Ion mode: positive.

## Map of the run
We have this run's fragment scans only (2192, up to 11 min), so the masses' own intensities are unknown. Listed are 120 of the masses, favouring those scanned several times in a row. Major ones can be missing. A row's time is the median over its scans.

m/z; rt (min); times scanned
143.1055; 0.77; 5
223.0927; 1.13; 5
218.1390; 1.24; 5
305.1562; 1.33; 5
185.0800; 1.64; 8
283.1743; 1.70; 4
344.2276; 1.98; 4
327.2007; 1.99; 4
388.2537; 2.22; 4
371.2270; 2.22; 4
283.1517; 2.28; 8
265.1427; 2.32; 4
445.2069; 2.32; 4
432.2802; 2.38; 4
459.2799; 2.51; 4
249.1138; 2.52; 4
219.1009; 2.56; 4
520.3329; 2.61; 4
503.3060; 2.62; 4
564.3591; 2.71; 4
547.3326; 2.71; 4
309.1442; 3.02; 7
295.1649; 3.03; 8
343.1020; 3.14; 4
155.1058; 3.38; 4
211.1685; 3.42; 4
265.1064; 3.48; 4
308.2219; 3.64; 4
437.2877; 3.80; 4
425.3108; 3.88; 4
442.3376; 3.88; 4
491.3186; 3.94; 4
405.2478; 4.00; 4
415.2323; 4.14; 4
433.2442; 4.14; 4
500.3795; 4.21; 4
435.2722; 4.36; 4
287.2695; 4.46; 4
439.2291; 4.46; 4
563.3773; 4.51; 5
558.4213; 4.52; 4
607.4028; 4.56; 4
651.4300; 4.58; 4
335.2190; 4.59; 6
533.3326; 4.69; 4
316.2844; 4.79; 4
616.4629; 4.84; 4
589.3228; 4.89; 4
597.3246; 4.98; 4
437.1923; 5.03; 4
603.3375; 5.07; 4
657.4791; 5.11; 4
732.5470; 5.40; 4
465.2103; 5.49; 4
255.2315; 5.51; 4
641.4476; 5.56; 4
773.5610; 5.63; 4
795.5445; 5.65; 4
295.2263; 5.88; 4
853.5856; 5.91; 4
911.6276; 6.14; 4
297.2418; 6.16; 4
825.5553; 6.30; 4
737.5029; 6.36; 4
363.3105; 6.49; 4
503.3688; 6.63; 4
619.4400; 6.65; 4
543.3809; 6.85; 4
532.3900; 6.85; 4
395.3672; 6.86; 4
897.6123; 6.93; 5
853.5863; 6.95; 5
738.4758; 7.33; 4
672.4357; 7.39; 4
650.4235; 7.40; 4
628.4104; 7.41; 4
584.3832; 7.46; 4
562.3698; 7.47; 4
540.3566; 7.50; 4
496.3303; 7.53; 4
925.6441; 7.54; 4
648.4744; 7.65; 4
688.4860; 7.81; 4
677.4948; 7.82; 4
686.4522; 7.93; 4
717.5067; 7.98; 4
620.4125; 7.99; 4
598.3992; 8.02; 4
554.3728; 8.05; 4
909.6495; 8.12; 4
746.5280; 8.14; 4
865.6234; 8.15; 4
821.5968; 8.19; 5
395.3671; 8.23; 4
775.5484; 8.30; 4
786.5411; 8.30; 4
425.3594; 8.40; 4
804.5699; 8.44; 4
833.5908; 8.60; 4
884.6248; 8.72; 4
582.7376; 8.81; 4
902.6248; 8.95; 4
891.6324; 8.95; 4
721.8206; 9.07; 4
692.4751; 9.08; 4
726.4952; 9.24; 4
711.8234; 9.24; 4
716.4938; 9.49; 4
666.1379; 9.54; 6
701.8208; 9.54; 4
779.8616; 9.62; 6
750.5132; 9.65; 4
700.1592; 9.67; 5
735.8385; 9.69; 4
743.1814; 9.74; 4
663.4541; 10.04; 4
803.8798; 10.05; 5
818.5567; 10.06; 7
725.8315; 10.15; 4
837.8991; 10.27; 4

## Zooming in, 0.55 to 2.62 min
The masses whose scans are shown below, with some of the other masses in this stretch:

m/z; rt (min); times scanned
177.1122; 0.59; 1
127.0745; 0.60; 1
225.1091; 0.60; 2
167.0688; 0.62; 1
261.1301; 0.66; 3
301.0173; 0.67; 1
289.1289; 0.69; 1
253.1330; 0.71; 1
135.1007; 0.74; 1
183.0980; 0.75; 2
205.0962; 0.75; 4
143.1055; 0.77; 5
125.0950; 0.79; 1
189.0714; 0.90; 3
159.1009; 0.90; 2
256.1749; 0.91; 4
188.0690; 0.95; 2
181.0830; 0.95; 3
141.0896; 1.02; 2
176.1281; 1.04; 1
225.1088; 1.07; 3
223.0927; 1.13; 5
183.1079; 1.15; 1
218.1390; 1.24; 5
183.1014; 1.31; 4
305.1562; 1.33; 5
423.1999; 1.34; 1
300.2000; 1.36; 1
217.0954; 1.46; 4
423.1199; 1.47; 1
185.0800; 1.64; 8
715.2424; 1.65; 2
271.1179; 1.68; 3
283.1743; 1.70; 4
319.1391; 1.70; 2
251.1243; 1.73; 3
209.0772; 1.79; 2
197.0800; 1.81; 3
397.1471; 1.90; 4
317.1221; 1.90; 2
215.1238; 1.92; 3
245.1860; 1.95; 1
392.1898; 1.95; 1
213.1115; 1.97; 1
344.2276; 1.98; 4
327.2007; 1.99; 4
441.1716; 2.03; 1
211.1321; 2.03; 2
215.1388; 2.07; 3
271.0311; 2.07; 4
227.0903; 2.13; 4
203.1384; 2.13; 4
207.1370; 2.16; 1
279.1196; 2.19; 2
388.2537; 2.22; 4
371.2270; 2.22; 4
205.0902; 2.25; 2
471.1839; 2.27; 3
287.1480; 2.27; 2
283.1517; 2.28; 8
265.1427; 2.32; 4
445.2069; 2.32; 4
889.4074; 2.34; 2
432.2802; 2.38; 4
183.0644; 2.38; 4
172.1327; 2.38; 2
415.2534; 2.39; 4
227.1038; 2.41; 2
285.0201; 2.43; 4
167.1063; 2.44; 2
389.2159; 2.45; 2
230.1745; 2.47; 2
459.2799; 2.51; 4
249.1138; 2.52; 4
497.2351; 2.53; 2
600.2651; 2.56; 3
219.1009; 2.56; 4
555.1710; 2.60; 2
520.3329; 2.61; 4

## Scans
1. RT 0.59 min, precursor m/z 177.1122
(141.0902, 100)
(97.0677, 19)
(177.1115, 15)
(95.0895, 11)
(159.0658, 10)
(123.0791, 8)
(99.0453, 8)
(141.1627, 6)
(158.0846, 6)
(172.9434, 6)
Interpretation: Ion C8H17O4+, likely [M+H]+ of C8H16O4; structure open. (p = 0.74).
Fragment ions: 141.0902 C8H13O2+ loss of 2 H2O | 177.1115 C8H17O4+ (precursor)

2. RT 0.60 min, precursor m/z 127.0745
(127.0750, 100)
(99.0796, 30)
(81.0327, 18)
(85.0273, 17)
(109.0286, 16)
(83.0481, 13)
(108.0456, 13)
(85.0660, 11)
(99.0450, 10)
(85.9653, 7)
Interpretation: Neutral losses: CO to 99.0796, C3H6 to 85.0273, C2H6O to 81.0327.

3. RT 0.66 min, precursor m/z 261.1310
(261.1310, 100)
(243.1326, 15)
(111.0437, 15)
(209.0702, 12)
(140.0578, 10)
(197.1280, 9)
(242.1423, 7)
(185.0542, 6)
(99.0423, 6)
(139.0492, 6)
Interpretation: By mass alone: 139.0492 C6H7N2O2+, 111.0437 C6H7O2+.

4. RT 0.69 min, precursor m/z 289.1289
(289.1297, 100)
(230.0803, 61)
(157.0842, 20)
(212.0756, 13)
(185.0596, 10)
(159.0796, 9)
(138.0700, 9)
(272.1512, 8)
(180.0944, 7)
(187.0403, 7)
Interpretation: Ion C14H17N4O3+, likely [M+H]+ of C14H16N4O3; structure open. A better scan would help confirm this. (p = 0.71).
Fragment ions: 159.0796 C11H11O+ | 185.0596 C12H9O2+ | 230.0803 C13H12NO3+ loss of CH5N3 | 289.1297 C14H17N4O3+ (precursor)

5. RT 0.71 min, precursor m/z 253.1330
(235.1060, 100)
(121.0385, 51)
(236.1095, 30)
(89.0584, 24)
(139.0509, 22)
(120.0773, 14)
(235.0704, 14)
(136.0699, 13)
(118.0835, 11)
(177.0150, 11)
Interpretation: Unknown.

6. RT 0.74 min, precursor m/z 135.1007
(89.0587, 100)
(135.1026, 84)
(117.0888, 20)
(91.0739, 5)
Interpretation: Neutral losses: H2O to 117.0888, C2H6O to 89.0587.

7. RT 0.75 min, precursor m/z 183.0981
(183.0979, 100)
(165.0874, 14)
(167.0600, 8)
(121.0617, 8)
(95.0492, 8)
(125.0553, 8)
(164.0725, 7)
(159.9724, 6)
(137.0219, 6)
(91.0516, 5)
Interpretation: Neutral losses: H2O to 165.0874.

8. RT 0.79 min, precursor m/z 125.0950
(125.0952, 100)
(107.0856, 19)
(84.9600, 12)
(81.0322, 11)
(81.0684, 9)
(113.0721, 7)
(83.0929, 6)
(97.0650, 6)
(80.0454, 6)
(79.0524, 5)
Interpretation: Neutral losses: C2H6O to 79.0524. By mass alone: 107.0856 C8H11+, 97.0650 C6H9O+.

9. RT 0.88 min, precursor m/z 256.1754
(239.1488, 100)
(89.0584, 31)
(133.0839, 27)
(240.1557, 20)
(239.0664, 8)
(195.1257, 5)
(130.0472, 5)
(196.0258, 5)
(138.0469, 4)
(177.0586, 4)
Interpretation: Likely pentaethylene glycol, OCCOCCOCCOCCOCCO (C10H22O6, [M+NH4]+). A better scan would help confirm this. (p = 0.82).
Ranked candidates for C10H22O6 [M+NH4]+: 0.82 pentaethylene glycol, OCCOCCOCCOCCOCCO | 0.18 none of these
Fragment ions: 239.1488 C10H23O6+ loss of NH3

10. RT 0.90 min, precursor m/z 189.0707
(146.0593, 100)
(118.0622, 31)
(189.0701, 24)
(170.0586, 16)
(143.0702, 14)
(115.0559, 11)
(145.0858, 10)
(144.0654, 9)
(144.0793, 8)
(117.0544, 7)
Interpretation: No confident match or formula.

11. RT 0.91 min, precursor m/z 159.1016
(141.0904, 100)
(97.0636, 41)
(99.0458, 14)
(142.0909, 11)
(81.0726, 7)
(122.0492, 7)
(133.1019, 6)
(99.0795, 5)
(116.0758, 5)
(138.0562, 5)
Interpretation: Ion C8H15O3+, likely [M+H]+ of C8H14O3; structure open. A better scan would help confirm this. (p = 0.92).
Fragment ions: 99.0795 C6H11O+ loss of C2H4O2 | 141.0904 C8H13O2+ loss of H2O

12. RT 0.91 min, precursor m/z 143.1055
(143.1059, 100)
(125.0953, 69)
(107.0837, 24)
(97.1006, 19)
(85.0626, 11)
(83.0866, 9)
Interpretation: Neutral losses: H2O to 125.0953, 2 H2O to 107.0837, CH2O2 to 97.1006. By mass alone: 97.1006 C7H13+.

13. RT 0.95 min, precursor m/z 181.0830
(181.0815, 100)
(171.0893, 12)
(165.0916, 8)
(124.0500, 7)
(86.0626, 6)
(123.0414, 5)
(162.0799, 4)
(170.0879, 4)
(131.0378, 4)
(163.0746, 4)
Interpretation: Comes out with scan 11, and the two masses fit one molecule, C8H14O3, as [M+H]+ there and [M+Na]+ here. From this scan alone: By mass alone: 124.0500 C5H6N3O+.

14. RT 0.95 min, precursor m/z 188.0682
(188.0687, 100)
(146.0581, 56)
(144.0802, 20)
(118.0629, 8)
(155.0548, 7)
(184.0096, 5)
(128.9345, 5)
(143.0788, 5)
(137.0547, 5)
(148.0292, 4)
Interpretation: Best ion formula, uncertain: C9H11NNaO2+. (p = 0.55).
Fragment ions: 118.0629 C6H9NNa+ loss of C3H2O2 | 146.0581 C7H9NNaO+ loss of C2H2O | 188.0687 C9H11NNaO2+ (precursor)

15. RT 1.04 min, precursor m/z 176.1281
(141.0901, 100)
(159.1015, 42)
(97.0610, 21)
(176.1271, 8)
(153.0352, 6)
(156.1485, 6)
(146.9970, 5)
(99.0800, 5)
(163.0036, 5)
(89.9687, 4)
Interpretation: Ion C8H18NO3+, likely [M+NH4]+ of C8H14O3; structure open. A better scan would help confirm this. (p = 0.81).
Fragment ions: 99.0800 C6H11O+ loss of C2H7NO2 | 141.0901 C8H13O2+ loss of H2O + NH3 | 159.1015 C8H15O3+ loss of NH3 | 176.1271 C8H18NO3+ (precursor)

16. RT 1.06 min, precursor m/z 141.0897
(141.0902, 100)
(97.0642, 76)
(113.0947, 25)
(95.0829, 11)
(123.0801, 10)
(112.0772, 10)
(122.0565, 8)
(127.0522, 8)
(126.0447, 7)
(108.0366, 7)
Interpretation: Neutral losses: H2O to 123.0801, CO to 113.0947. By mass alone: 123.0801 C8H11O+.

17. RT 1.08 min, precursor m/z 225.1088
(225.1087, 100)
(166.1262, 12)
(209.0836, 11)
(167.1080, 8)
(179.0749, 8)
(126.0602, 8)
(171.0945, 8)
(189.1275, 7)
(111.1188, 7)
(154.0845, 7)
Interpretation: Best ion formula, uncertain: C10H18NaO4+. A better scan would help confirm this.

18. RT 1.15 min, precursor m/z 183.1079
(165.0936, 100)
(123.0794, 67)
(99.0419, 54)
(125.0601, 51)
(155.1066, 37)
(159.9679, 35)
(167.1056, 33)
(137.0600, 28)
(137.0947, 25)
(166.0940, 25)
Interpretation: Unknown.

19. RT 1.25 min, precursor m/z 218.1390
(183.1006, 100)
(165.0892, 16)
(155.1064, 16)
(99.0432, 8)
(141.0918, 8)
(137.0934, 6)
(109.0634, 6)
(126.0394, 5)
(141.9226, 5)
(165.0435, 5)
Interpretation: Ion C10H20NO4+, likely [M+NH4]+ of C10H16O4; structure open. A better scan would help confirm this. (p = 0.92).
Ranked candidates for C10H16O4 [M+NH4]+: 0.16 6,9-dioxo-decanoic acid, CC(=O)CCC(=O)CCCCC(=O)O | 0.84 none of these
Fragment ions: 99.0432 C5H7O2+ | 155.1064 C9H15O2+ loss of CH5NO2 | 183.1006 C10H15O3+ loss of H2O + NH3

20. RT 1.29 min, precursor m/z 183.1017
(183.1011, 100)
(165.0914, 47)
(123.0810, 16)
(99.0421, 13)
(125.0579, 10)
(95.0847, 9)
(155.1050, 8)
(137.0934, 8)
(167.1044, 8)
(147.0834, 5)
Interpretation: Comes out with scan 19, and together they fit one molecule, C10H16O4, as [M+NH4]+ there and [M+H-H2O]+ here. The ion is then C10H15O3+.
Fragment ions: 95.0847 C7H11+ loss of C3H4O3 | 123.0810 C8H11O+ loss of C2H4O2 | 165.0914 C10H13O2+ loss of H2O | 183.1011 C10H15O3+ (precursor)

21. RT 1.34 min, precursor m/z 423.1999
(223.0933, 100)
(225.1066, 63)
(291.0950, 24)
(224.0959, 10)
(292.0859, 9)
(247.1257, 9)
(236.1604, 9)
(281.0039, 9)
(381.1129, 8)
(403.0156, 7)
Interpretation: Best ion formula, uncertain: C20H32NaO8+. A better scan would help confirm this. (p = 0.79).
Fragment ions: 223.0933 C10H16NaO4+

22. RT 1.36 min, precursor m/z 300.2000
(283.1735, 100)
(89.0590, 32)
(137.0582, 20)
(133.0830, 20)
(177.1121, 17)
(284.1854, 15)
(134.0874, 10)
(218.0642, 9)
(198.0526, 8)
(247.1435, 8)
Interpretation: Likely Hexaethylene glycol, OCCOCCOCCOCCOCCOCCO or a close isomer (C12H26O7, [M+NH4]+). A better scan would help confirm this. (p = 0.78).
Ranked candidates for C12H26O7 [M+NH4]+: 0.40 Hexaethylene glycol, OCCOCCOCCOCCOCCOCCO | 0.60 none of these
Fragment ions: 89.0590 C4H9O2+ | 283.1735 C12H27O7+ loss of NH3

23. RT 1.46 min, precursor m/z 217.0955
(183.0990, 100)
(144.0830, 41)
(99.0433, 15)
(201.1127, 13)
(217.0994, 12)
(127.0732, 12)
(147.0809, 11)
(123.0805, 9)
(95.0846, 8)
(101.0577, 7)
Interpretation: By mass alone: 123.0805 C8H11O+, 95.0846 C7H11+.

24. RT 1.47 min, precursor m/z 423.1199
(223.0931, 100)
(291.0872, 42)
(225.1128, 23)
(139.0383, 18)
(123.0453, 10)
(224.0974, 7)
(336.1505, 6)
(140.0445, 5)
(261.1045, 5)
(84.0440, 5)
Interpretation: Formula candidates: C17H24N2NaO7S+ 0.11.

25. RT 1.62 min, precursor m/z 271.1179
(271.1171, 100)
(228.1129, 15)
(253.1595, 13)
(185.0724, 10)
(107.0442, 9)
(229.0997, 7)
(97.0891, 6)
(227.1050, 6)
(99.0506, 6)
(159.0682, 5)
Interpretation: Neutral losses: HNCO to 228.1129.

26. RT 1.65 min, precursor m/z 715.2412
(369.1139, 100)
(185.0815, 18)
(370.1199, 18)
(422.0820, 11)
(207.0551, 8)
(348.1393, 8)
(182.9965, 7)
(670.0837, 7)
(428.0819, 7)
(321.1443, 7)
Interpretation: Best ion formula, uncertain: C32H43O18+. A better scan would help confirm this.

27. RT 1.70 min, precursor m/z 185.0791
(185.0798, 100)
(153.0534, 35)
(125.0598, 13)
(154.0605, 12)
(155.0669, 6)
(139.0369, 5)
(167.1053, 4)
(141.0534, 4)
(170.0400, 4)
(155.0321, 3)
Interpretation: Neutral losses: CH4O to 153.0534, C2H6O to 139.0369. By mass alone: 154.0605 C6H8N3O2+, 125.0598 C7H9O2+.

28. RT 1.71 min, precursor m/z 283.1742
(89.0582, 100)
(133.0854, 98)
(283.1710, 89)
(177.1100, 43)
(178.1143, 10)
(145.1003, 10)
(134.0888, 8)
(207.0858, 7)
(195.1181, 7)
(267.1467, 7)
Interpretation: No annotation.

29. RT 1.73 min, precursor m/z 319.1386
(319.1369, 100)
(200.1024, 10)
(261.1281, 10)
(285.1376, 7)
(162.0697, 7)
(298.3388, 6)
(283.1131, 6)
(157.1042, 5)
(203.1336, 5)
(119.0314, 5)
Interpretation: Not annotated.

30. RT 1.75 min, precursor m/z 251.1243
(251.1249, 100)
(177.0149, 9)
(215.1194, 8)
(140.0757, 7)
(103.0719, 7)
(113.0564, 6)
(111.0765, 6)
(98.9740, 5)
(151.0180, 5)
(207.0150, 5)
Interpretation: Best ion formula, uncertain: C12H20NaO4+. A better scan would help confirm this.

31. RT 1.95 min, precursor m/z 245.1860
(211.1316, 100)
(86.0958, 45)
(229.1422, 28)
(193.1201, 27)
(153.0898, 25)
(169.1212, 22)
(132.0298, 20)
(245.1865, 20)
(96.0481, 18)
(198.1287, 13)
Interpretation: Best ion formula, uncertain: C12H25N2O3+. The call may need more than this one scan. Much of the strong signal is not assigned to this ion.

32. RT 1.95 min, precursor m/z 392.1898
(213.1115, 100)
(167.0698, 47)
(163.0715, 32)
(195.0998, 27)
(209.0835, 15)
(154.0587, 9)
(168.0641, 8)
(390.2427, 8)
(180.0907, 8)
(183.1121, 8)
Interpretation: Best ion formula, uncertain: C17H30NO9+. A better scan would help confirm this. (p = 0.67).
Ranked candidates for C17H26O9 [M+NH4]+: 0.38 Dihydrosyringin, COc1cc(CCCO)cc(OC)c1OC1OC(CO)C(O)C(O)C1O | 0.62 none of these
Fragment ions: 167.0698 C9H11O3+ | 209.0835 C14H11NO+• | 213.1115 C11H17O4+

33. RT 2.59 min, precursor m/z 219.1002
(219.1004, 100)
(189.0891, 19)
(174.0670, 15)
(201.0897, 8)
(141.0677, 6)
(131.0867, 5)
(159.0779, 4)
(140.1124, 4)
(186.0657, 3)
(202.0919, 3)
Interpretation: Neutral losses: H2O to 201.0897, CH2O to 189.0891, C2H4O2 to 159.0779.

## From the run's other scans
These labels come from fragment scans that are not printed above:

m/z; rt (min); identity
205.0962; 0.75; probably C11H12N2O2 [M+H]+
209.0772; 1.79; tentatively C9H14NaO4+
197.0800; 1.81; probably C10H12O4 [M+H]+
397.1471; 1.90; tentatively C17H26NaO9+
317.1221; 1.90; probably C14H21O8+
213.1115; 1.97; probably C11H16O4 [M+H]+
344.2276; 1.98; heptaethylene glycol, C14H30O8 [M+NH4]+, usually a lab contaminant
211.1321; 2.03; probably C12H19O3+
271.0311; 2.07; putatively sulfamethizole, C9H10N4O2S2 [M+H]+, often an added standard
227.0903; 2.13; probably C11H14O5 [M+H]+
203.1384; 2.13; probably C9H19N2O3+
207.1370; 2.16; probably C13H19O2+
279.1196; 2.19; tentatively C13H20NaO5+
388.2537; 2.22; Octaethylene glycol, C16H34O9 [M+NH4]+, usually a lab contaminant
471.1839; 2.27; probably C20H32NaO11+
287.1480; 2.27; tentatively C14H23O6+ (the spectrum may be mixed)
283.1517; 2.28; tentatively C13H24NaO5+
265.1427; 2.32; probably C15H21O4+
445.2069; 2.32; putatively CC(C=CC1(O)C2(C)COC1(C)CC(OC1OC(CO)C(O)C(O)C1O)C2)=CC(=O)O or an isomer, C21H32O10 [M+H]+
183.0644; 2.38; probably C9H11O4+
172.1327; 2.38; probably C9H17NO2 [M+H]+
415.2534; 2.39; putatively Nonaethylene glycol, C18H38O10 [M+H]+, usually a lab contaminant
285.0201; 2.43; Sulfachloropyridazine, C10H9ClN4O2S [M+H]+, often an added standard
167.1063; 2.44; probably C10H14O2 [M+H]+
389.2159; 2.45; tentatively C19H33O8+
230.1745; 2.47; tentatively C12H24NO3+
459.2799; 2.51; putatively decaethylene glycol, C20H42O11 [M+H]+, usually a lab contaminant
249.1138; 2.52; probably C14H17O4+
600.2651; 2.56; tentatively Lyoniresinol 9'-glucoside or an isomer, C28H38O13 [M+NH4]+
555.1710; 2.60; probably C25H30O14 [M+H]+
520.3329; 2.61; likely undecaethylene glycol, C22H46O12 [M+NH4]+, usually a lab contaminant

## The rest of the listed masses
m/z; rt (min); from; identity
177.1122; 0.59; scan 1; probably C8H16O4 [M+H]+
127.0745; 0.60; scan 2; not assigned
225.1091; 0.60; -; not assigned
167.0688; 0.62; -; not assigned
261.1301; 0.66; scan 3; not assigned
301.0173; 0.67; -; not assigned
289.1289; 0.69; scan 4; probably C14H16N4O3 [M+H]+
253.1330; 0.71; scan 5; not assigned
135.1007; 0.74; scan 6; not assigned
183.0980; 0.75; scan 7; not assigned
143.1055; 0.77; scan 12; not assigned
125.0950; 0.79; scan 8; not assigned
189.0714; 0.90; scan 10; not assigned
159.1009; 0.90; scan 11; probably C8H14O3 [M+H]+
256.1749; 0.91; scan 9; likely pentaethylene glycol, C10H22O6 [M+NH4]+, usually a lab contaminant
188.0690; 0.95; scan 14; tentatively C9H11NNaO2+
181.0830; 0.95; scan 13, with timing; probably [M+Na]+ of the molecule that gives 159.1009 (C8H14O3)
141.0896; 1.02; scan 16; not assigned
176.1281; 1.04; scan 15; probably C8H14O3 [M+NH4]+
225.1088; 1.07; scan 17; tentatively C10H18NaO4+
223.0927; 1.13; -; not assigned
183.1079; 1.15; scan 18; not assigned
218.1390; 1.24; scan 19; probably C10H16O4 [M+NH4]+
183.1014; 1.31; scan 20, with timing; probably [M+H-H2O]+ of the molecule that gives 218.1390 (C10H16O4)
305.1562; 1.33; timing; probably [M+Na]+ of the molecule that gives 300.2000 (likely Hexaethylene glycol or an isomer), usually a lab contaminant
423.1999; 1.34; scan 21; tentatively C20H32NaO8+
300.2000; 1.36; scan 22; likely Hexaethylene glycol or an isomer, C12H26O7 [M+NH4]+, usually a lab contaminant
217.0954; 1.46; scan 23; not assigned
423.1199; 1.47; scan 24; not assigned
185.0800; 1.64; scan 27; not assigned
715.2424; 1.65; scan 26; tentatively C32H43O18+
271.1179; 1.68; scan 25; not assigned
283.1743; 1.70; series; likely an ethoxylated polymer, one of a series 44.026 Da apart in neutral mass
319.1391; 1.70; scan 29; not assigned
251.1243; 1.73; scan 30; tentatively C12H20NaO4+
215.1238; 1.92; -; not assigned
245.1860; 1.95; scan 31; tentatively C12H25N2O3+ (the spectrum may be mixed)
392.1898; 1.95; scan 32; tentatively C17H30NO9+
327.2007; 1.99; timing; probably [M+H]+ of the molecule that gives 344.2276 (heptaethylene glycol), usually a lab contaminant
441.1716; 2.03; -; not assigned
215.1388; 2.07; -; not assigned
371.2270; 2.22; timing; probably [M+H]+ of the molecule that gives 388.2537 (Octaethylene glycol), usually a lab contaminant
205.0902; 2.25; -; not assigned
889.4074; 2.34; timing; probably [2M+H]+ of the molecule that gives 445.2069 (C21H32O10)
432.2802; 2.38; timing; probably [M+NH4]+ of the molecule that gives 415.2534 (putatively Nonaethylene glycol), usually a lab contaminant
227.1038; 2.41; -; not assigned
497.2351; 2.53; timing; probably [M+K]+ of the molecule that gives 459.2799 (putatively decaethylene glycol), usually a lab contaminant
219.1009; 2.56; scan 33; not assigned

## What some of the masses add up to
- At 0.90 min, 2 masses probably come from one molecule, C8H14O3: 159.1009 [M+H]+ and 181.0830 [M+Na]+.
- At 1.24 min, 2 masses probably come from one molecule, C10H16O4: 218.1390 [M+NH4]+ and 183.1014 [M+H-H2O]+.
- At 1.36 min, 2 masses probably come from one molecule, likely Hexaethylene glycol or an isomer (C12H26O7), usually a lab contaminant: 300.2000 [M+NH4]+ and 305.1562 [M+Na]+.
- At 1.98 min, 2 masses probably come from one molecule, heptaethylene glycol (C14H30O8), usually a lab contaminant: 344.2276 [M+NH4]+ and 327.2007 [M+H]+.
- At 2.22 min, 2 masses probably come from one molecule, Octaethylene glycol (C16H34O9), usually a lab contaminant: 388.2537 [M+NH4]+ and 371.2270 [M+H]+.
- At 2.32 min, 2 masses probably come from one molecule, putatively CC(C=CC1(O)C2(C)COC1(C)CC(OC1OC(CO)C(O)C(O)C1O)C2)=CC(=O)O or an isomer (C21H32O10): 445.2069 [M+H]+ and 889.4074 [2M+H]+.
- At 2.39 min, 2 masses probably come from one molecule, putatively Nonaethylene glycol (C18H38O10), usually a lab contaminant: 415.2534 [M+H]+ and 432.2802 [M+NH4]+.
- At 2.51 min, 2 masses probably come from one molecule, putatively decaethylene glycol (C20H42O11), usually a lab contaminant: 459.2799 [M+H]+ and 497.2351 [M+K]+.